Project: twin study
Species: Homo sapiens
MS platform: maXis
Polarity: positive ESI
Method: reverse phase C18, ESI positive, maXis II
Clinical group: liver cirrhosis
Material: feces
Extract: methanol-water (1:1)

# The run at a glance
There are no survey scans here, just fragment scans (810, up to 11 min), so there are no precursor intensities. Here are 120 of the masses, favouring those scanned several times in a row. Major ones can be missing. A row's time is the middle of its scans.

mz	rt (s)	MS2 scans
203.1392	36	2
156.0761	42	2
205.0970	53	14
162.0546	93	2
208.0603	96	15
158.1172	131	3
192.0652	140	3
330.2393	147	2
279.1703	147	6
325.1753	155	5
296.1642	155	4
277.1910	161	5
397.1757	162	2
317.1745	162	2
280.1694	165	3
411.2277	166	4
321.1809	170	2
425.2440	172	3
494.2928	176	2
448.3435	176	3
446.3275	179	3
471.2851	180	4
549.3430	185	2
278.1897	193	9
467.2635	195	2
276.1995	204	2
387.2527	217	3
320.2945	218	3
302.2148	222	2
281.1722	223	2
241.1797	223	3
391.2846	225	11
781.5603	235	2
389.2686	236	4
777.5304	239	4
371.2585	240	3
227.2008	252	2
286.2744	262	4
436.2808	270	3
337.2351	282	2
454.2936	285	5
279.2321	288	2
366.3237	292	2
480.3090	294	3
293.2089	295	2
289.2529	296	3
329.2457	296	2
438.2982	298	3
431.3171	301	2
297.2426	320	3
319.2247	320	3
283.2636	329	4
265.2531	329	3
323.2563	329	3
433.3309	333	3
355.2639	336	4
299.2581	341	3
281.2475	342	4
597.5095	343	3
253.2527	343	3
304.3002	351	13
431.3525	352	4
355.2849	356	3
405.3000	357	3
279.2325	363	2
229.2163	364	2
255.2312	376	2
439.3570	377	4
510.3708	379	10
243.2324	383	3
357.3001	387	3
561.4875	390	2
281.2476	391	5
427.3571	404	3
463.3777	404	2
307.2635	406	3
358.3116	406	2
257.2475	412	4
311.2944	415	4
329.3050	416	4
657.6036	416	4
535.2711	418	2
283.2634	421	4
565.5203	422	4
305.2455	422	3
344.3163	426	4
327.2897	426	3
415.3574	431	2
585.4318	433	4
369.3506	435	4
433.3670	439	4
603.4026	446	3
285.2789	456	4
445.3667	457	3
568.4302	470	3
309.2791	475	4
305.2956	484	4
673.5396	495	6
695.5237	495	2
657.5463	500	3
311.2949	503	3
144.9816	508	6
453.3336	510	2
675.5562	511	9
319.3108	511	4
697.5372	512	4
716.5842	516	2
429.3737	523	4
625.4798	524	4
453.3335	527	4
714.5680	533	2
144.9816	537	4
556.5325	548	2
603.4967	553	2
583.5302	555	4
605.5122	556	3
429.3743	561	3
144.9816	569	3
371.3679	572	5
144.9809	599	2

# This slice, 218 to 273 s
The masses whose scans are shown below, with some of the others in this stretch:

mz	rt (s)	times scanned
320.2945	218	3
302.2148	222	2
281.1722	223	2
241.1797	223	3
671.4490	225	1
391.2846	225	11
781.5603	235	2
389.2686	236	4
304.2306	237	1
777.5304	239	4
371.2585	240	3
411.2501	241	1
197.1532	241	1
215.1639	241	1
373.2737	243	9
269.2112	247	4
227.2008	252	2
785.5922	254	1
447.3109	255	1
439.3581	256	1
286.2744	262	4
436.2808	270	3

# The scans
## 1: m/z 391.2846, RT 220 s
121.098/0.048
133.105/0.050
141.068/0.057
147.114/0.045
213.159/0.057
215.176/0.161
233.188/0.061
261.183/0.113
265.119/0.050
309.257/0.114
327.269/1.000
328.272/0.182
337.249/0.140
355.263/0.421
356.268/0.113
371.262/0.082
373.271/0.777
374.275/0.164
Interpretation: Ion formula C24H39O4+; adduct and structure open. This scan alone may not settle the call.

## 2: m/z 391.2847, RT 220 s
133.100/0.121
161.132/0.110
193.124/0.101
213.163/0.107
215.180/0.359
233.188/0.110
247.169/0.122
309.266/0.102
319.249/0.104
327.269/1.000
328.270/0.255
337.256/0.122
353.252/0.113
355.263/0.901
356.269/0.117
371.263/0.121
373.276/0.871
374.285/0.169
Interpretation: Ion formula C24H39O4+; adduct and structure open. This scan alone may not settle the call.

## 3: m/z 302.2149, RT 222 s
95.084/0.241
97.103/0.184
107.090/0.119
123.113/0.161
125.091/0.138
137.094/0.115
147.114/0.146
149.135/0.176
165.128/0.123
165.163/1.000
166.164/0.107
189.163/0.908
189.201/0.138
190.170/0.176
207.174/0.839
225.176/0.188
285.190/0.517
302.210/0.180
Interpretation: Fragments with one fitting formula: 165.163 C12H21+. Formula candidates: C16H32NO2S+, score 0.36. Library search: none.

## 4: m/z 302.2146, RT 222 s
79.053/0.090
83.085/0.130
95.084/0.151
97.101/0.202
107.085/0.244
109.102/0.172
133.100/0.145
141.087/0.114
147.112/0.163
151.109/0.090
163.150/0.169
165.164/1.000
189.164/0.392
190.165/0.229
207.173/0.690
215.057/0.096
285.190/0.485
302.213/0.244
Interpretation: Ion formula C16H32NO2S+; adduct and structure open. Estimated probability 0.97.
Assigned peaks: m/z 302.213 C16H32NO2S+ precursor | m/z 207.173 C14H23O+ | m/z 165.164 C12H21+ | m/z 133.100 C10H13+ | m/z 109.102 C8H13+ | m/z 107.085 C8H11+ | m/z 97.101 C7H13+ | m/z 83.085 C6H11+ | m/z 79.053 C6H7+

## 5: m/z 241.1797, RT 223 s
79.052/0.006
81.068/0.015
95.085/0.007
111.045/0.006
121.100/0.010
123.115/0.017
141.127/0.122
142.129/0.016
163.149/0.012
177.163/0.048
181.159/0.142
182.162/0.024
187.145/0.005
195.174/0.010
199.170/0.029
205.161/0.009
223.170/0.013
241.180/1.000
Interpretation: Ion formula probably C14H25O3+. This scan alone may not settle the call.

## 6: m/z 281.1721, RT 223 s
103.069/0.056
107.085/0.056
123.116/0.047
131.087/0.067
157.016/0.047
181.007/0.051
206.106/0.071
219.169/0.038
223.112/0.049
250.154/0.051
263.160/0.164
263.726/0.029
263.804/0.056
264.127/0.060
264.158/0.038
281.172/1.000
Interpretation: Ion formula probably C14H26NaO4+.

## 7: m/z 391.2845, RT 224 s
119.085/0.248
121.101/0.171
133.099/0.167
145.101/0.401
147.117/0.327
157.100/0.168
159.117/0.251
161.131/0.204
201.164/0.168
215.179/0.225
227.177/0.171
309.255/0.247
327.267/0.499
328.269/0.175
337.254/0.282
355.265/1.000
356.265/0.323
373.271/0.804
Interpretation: Ion formula C24H39O4+; adduct and structure open. Estimated probability 1.00.
Assigned peaks: m/z 373.271 C24H37O3+ loss of H2O | m/z 327.267 C23H35O+ loss of CH2O2 + H2O | m/z 309.255 C23H33+ | m/z 215.179 C16H23+ | m/z 161.131 C12H17+ | m/z 159.117 C12H15+ | m/z 157.100 C12H13+ | m/z 147.117 C11H15+ | m/z 145.101 C11H13+ | m/z 121.101 C9H13+ | m/z 119.085 C9H11+

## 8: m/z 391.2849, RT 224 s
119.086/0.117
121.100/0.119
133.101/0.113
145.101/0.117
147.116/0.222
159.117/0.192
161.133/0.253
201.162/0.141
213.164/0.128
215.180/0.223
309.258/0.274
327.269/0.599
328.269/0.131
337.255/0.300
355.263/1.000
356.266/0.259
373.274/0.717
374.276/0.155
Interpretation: Level 2: 12-Ketolithocholic acid | C24H38O4 | [M+H]+ | CC(CCC(=O)O)C1CCC2C3CCC4CC(O)CCC4(C)C3CC(=O)C12C. Compound class: Steroids and steroid derivatives.
Assigned peaks: m/z 373.274 C24H37O3+ loss of H2O | m/z 355.263 C24H35O2+ loss of 2 H2O | m/z 201.162 C15H21+ | m/z 161.133 C12H17+ | m/z 159.117 C12H15+ | m/z 147.116 C11H15+ | m/z 145.101 C11H13+ | m/z 133.101 C10H13+ | m/z 121.100 C9H13+ | m/z 119.086 C9H11+

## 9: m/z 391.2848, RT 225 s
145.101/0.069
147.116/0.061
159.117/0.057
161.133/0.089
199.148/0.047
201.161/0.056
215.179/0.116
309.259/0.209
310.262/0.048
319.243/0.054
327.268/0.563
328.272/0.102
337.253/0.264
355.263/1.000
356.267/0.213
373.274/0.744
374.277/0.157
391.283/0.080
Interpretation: [M+H]+ of C24H38O4; best candidate, uncertain: 12-Ketolithocholic acid, CC(CCC(=O)O)C1CCC2C3CCC4CC(O)CCC4(C)C3CC(=O)C12C. Estimated probability 0.59. Likely class: Steroids and steroid derivatives.
Assigned peaks: m/z 391.283 C24H39O4+ precursor | m/z 373.274 C24H37O3+ loss of H2O | m/z 355.263 C24H35O2+ loss of 2 H2O | m/z 337.253 C24H33O+ loss of 3 H2O | m/z 327.268 C23H35O+ loss of CH2O2 + H2O | m/z 319.243 C24H31+ | m/z 215.179 C16H23+ | m/z 199.148 C15H19+ | m/z 161.133 C12H17+ | m/z 159.117 C12H15+ | m/z 147.116 C11H15+ | m/z 145.101 C11H13+
Ranked candidates for C24H38O4 [M+H]+: 12-Ketolithocholic acid, CC(CCC(=O)O)C1CCC2C3CCC4CC(O)CCC4(C)C3CC(=O)C12C, p=59% | CC(CCC(=O)O)C1CCC2C3CCC4CCCCC4(C)C3C(=O)C(O)C12C, p=7% | 3beta-Hydroxy-11-oxo-5beta-cholan-24-oic Acid, CC(CCC(=O)O)C1CCC2C3CCC4CC(O)CCC4(C)C3C(=O)CC12C, p=4% | 3a,7k-chenodeoxy-cholic-acid, CC(CCC(=O)O)C1CCC2C3C(=O)CC4CC(O)CCC4(C)C3CCC12C, p=4% | 7beta-Hydroxy-12-oxo-5beta-cholan-24-oic Acid, CC(CCC(=O)O)C1CCC2C3C(O)CC4CCCCC4(C)C3CC(=O)C12C, p=4% | not listed, p=22%

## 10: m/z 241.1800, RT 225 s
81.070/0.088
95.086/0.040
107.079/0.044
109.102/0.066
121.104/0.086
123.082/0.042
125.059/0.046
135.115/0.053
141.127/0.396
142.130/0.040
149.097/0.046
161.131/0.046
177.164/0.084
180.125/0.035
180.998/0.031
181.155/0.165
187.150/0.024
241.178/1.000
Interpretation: Ion formula probably C14H25O3+. This scan alone may not settle the call. Estimated probability 0.71.
Assigned peaks: m/z 241.178 C14H25O3+ precursor | m/z 177.164 C13H21+ loss of CH2O2 + H2O | m/z 161.131 C12H17+ | m/z 141.127 C9H17O+ | m/z 125.059 C7H9O2+ | m/z 95.086 C7H11+ | m/z 81.070 C6H9+

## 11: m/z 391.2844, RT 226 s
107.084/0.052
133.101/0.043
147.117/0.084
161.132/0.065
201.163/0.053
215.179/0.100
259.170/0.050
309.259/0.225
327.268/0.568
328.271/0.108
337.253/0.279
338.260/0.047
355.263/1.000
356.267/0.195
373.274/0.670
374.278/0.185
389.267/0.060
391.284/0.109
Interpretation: [M+H]+ of C24H38O4; best candidate, uncertain: 12-Ketolithocholic acid, CC(CCC(=O)O)C1CCC2C3CCC4CC(O)CCC4(C)C3CC(=O)C12C. Estimated probability 0.58.
Assigned peaks: m/z 391.284 C24H39O4+ precursor | m/z 373.274 C24H37O3+ loss of H2O | m/z 355.263 C24H35O2+ loss of 2 H2O | m/z 337.253 C24H33O+ loss of 3 H2O | m/z 327.268 C23H35O+ loss of CH2O2 + H2O | m/z 259.170 C17H23O2+ | m/z 215.179 C16H23+ | m/z 201.163 C15H21+ | m/z 161.132 C12H17+ | m/z 147.117 C11H15+ | m/z 133.101 C10H13+ | m/z 107.084 C8H11+
Ranked candidates for C24H38O4 [M+H]+: 12-Ketolithocholic acid, CC(CCC(=O)O)C1CCC2C3CCC4CC(O)CCC4(C)C3CC(=O)C12C, p=58% | CC(CCC(=O)O)C1CCC2C3CCC4CCCCC4(C)C3C(=O)C(O)C12C, p=7% | 3beta-Hydroxy-11-oxo-5beta-cholan-24-oic Acid, CC(CCC(=O)O)C1CCC2C3CCC4CC(O)CCC4(C)C3C(=O)CC12C, p=4% | 3a,7k-chenodeoxy-cholic-acid, CC(CCC(=O)O)C1CCC2C3C(=O)CC4CC(O)CCC4(C)C3CCC12C, p=4% | 7beta-Hydroxy-12-oxo-5beta-cholan-24-oic Acid, CC(CCC(=O)O)C1CCC2C3C(O)CC4CCCCC4(C)C3CC(=O)C12C, p=4% | not listed, p=23%

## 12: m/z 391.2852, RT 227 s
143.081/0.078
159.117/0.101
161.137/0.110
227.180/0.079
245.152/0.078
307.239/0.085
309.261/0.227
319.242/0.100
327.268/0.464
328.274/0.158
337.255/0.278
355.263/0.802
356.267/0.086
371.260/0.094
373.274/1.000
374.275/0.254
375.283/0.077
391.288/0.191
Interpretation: [M+H]+ of C24H38O4; a weak lead is 12-Ketolithocholic acid, CC(CCC(=O)O)C1CCC2C3CCC4CC(O)CCC4(C)C3CC(=O)C12C or something close to it. Estimated probability 0.51. Likely class: Steroids and steroid derivatives.
Assigned peaks: m/z 373.274 C24H37O3+ loss of H2O | m/z 355.263 C24H35O2+ loss of 2 H2O | m/z 327.268 C23H35O+ loss of CH2O2 + H2O | m/z 319.242 C24H31+ | m/z 307.239 C23H31+ | m/z 245.152 C16H21O2+ | m/z 227.180 C17H23+ | m/z 159.117 C12H15+
Ranked candidates for C24H38O4 [M+H]+: 12-Ketolithocholic acid, CC(CCC(=O)O)C1CCC2C3CCC4CC(O)CCC4(C)C3CC(=O)C12C, p=16% | 3beta-Hydroxy-11-oxo-5beta-cholan-24-oic Acid, CC(CCC(=O)O)C1CCC2C3CCC4CC(O)CCC4(C)C3C(=O)CC12C, p=5% | 3a,7k-chenodeoxy-cholic-acid, CC(CCC(=O)O)C1CCC2C3C(=O)CC4CC(O)CCC4(C)C3CCC12C, p=4% | not listed, p=75%

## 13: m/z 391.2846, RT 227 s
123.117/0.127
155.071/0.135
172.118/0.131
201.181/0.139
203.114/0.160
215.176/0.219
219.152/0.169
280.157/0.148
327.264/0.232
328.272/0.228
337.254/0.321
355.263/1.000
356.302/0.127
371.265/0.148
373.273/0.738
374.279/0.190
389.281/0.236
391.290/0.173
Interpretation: Ion formula C24H39O4+; adduct and structure open. Some main peaks are unassigned, so the spectrum may be mixed.

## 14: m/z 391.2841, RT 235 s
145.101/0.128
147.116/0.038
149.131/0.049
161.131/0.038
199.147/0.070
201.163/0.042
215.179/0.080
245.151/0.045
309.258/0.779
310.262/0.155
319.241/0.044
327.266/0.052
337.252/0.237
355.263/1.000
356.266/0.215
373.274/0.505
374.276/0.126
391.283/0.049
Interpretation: 12-Ketolithocholic acid, C24H38O4, [M+H]+, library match (level 2). SMILES C1CC2CC(O)CCC2(C)C2CC(=O)C3(C)C(C(C)CCC(=O)O)CCC3C12.
Assigned peaks: m/z 391.283 C24H39O4+ precursor | m/z 373.274 C24H37O3+ loss of H2O | m/z 355.263 C24H35O2+ loss of 2 H2O | m/z 337.252 C24H33O+ loss of 3 H2O | m/z 327.266 C23H35O+ loss of CH2O2 + H2O | m/z 319.241 C24H31+ | m/z 309.258 C23H33+ | m/z 245.151 C16H21O2+ | m/z 215.179 C16H23+ | m/z 201.163 C15H21+ | m/z 199.147 C15H19+ | m/z 161.131 C12H17+ | m/z 149.131 C11H17+ | m/z 145.101 C11H13+

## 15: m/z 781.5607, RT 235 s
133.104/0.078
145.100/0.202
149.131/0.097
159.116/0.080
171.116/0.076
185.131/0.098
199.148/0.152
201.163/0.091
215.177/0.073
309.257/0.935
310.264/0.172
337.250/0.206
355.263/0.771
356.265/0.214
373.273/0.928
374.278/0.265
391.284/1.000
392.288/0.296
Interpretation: Ion formula C48H77O8+; adduct and structure open. Estimated probability 1.00. Likely class: Steroids and steroid derivatives.
Assigned peaks: m/z 391.284 C24H39O4+ | m/z 373.273 C24H37O3+ | m/z 355.263 C24H35O2+ | m/z 337.250 C24H33O+ | m/z 310.264 C23H34+• | m/z 309.257 C23H33+ | m/z 215.177 C16H23+ | m/z 201.163 C15H21+ | m/z 199.148 C15H19+ | m/z 185.131 C14H17+ | m/z 171.116 C13H15+ | m/z 159.116 C12H15+ | m/z 149.131 C11H17+ | m/z 145.100 C11H13+

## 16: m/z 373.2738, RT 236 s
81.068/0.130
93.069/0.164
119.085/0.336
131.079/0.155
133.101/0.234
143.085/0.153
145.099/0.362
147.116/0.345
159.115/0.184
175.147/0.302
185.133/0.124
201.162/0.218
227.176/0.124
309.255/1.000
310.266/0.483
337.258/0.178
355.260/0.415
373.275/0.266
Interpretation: Ion formula C24H37O3+; adduct and structure open. Estimated probability 1.00. Likely class: Steroids and steroid derivatives.
Assigned peaks: m/z 373.275 C24H37O3+ precursor | m/z 355.260 C24H35O2+ loss of H2O | m/z 309.255 C23H33+ loss of CH2O2 + H2O | m/z 201.162 C15H21+ | m/z 175.147 C13H19+ | m/z 159.115 C12H15+ | m/z 147.116 C11H15+ | m/z 143.085 C11H11+ | m/z 133.101 C10H13+ | m/z 119.085 C9H11+ | m/z 93.069 C7H9+

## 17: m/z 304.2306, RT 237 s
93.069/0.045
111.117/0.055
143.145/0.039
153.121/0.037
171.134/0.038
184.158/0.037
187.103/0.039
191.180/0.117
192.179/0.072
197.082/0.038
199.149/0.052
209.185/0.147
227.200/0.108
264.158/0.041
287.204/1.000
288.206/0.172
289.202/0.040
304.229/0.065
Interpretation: Precursor loses NH3 to 287.204. Fragments with one fitting formula: 111.117 C8H15+. Formula candidates: C16H34NO2S+, score 0.35. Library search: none.

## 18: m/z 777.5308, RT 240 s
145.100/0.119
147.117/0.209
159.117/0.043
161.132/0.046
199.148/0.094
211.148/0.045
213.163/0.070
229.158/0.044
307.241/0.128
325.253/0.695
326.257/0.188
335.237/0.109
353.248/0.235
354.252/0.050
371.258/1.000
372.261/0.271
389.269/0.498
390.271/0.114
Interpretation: Ion formula C48H73O8+; adduct and structure open. Estimated probability 1.00.
Assigned peaks: m/z 389.269 C24H37O4+ | m/z 371.258 C24H35O3+ | m/z 353.248 C24H33O2+ | m/z 335.237 C24H31O+ | m/z 325.253 C23H33O+ | m/z 307.241 C23H31+ | m/z 229.158 C16H21O+ | m/z 213.163 C16H21+ | m/z 211.148 C16H19+ | m/z 199.148 C15H19+ | m/z 161.132 C12H17+ | m/z 159.117 C12H15+ | m/z 147.117 C11H15+ | m/z 145.100 C11H13+

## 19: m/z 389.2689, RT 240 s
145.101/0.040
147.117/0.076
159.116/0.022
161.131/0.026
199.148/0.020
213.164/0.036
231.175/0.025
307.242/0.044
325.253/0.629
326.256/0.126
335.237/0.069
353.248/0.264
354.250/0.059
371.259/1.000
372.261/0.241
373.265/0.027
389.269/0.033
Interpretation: Ion formula C24H37O4+; adduct and structure open. Estimated probability 1.00.
Assigned peaks: m/z 389.269 C24H37O4+ precursor | m/z 371.259 C24H35O3+ loss of H2O | m/z 353.248 C24H33O2+ loss of 2 H2O | m/z 335.237 C24H31O+ loss of 3 H2O | m/z 325.253 C23H33O+ loss of CH2O2 + H2O | m/z 307.242 C23H31+ | m/z 147.117 C11H15+

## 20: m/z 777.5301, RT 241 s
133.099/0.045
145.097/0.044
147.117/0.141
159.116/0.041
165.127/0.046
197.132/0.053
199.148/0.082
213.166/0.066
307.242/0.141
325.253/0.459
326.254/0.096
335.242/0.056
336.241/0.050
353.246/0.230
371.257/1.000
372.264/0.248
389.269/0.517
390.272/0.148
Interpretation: Ion formula C48H73O8+; adduct and structure open. Estimated probability 1.00. Likely class: Steroids and steroid derivatives.
Assigned peaks: m/z 389.269 C24H37O4+ | m/z 371.257 C24H35O3+ | m/z 353.246 C24H33O2+ | m/z 335.242 C17H35O6+ | m/z 325.253 C23H33O+ | m/z 307.242 C23H31+ | m/z 199.148 C15H19+ | m/z 197.132 C15H17+ | m/z 165.127 C11H17O+ | m/z 159.116 C12H15+ | m/z 147.117 C11H15+

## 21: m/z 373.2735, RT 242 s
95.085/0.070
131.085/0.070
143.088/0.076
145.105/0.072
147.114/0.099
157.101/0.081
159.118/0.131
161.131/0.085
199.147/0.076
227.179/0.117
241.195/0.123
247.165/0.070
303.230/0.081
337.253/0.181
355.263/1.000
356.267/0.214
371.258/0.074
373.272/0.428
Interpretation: Ion formula C24H37O3+; adduct and structure open. Estimated probability 1.00. Likely class: Steroids and steroid derivatives.
Assigned peaks: m/z 373.272 C24H37O3+ precursor | m/z 355.263 C24H35O2+ loss of H2O | m/z 337.253 C24H33O+ loss of 2 H2O | m/z 303.230 C20H31O2+ loss of C4H6O | m/z 241.195 C18H25+ | m/z 227.179 C17H23+ | m/z 199.147 C15H19+ | m/z 161.131 C12H17+ | m/z 157.101 C12H13+ | m/z 131.085 C10H11+ | m/z 95.085 C7H11+

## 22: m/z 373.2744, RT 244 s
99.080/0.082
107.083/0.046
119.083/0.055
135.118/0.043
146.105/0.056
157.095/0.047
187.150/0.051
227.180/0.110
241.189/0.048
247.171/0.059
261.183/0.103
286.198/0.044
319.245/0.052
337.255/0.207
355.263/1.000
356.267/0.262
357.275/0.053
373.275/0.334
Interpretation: Ion formula C24H37O3+; adduct and structure open. Estimated probability 0.98.
Assigned peaks: m/z 373.275 C24H37O3+ precursor | m/z 355.263 C24H35O2+ loss of H2O | m/z 261.183 C17H25O2+ | m/z 99.080 C6H11O+

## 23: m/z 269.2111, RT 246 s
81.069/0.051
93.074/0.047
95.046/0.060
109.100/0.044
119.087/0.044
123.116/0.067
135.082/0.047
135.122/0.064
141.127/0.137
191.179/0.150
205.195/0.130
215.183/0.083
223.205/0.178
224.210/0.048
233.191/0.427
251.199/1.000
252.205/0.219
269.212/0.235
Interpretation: Ion formula C16H29O3+; adduct and structure open. Estimated probability 0.97.
Assigned peaks: m/z 269.212 C16H29O3+ precursor | m/z 251.199 C16H27O2+ loss of H2O | m/z 223.205 C15H27O+ loss of CH2O2 | m/z 205.195 C15H25+ loss of CH2O2 + H2O | m/z 191.179 C14H23+ loss of C2H6O3 | m/z 141.127 C9H17O+ | m/z 123.116 C9H15+ | m/z 109.100 C8H13+ | m/z 81.069 C6H9+

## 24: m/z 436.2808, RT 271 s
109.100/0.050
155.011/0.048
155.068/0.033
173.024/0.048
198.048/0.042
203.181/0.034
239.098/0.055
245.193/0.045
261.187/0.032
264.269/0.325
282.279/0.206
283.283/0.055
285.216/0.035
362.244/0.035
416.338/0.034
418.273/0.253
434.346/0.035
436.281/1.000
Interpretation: Ion formula probably C21H43NO6P+. This scan alone may not settle the call. Estimated probability 0.80.
Assigned peaks: m/z 436.281 C21H43NO6P+ precursor | m/z 362.244 C18H37NO4P+ loss of C3H6O2 | m/z 282.279 C18H36NO+ | m/z 264.269 C18H34N+ | m/z 109.100 C8H13+

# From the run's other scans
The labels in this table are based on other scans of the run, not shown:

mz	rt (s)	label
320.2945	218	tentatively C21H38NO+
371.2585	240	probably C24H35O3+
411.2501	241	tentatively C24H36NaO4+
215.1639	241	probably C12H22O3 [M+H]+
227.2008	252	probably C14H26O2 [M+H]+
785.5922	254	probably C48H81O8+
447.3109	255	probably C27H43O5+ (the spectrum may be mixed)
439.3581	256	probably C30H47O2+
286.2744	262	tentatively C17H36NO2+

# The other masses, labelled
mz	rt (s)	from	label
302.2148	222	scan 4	C16H32NO2S+
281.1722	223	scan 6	tentatively C14H26NaO4+
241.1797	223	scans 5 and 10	tentatively C14H25O3+
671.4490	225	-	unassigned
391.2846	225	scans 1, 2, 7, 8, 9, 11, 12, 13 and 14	putatively 12-Ketolithocholic acid, C24H38O4 [M+H]+
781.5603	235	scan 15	C48H77O8+
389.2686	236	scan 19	C24H37O4+
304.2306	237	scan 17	unassigned
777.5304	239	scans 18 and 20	C48H73O8+
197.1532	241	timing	probably [M+H-H2O]+ of the molecule that gives 215.1639 (C12H22O3)
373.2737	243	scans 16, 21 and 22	C24H37O3+
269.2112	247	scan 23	C16H29O3+
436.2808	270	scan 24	tentatively C21H43NO6P+

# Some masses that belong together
- At 241 s, 2 masses probably come from one molecule, C12H22O3: 215.1639 [M+H]+ and 197.1532 [M+H-H2O]+.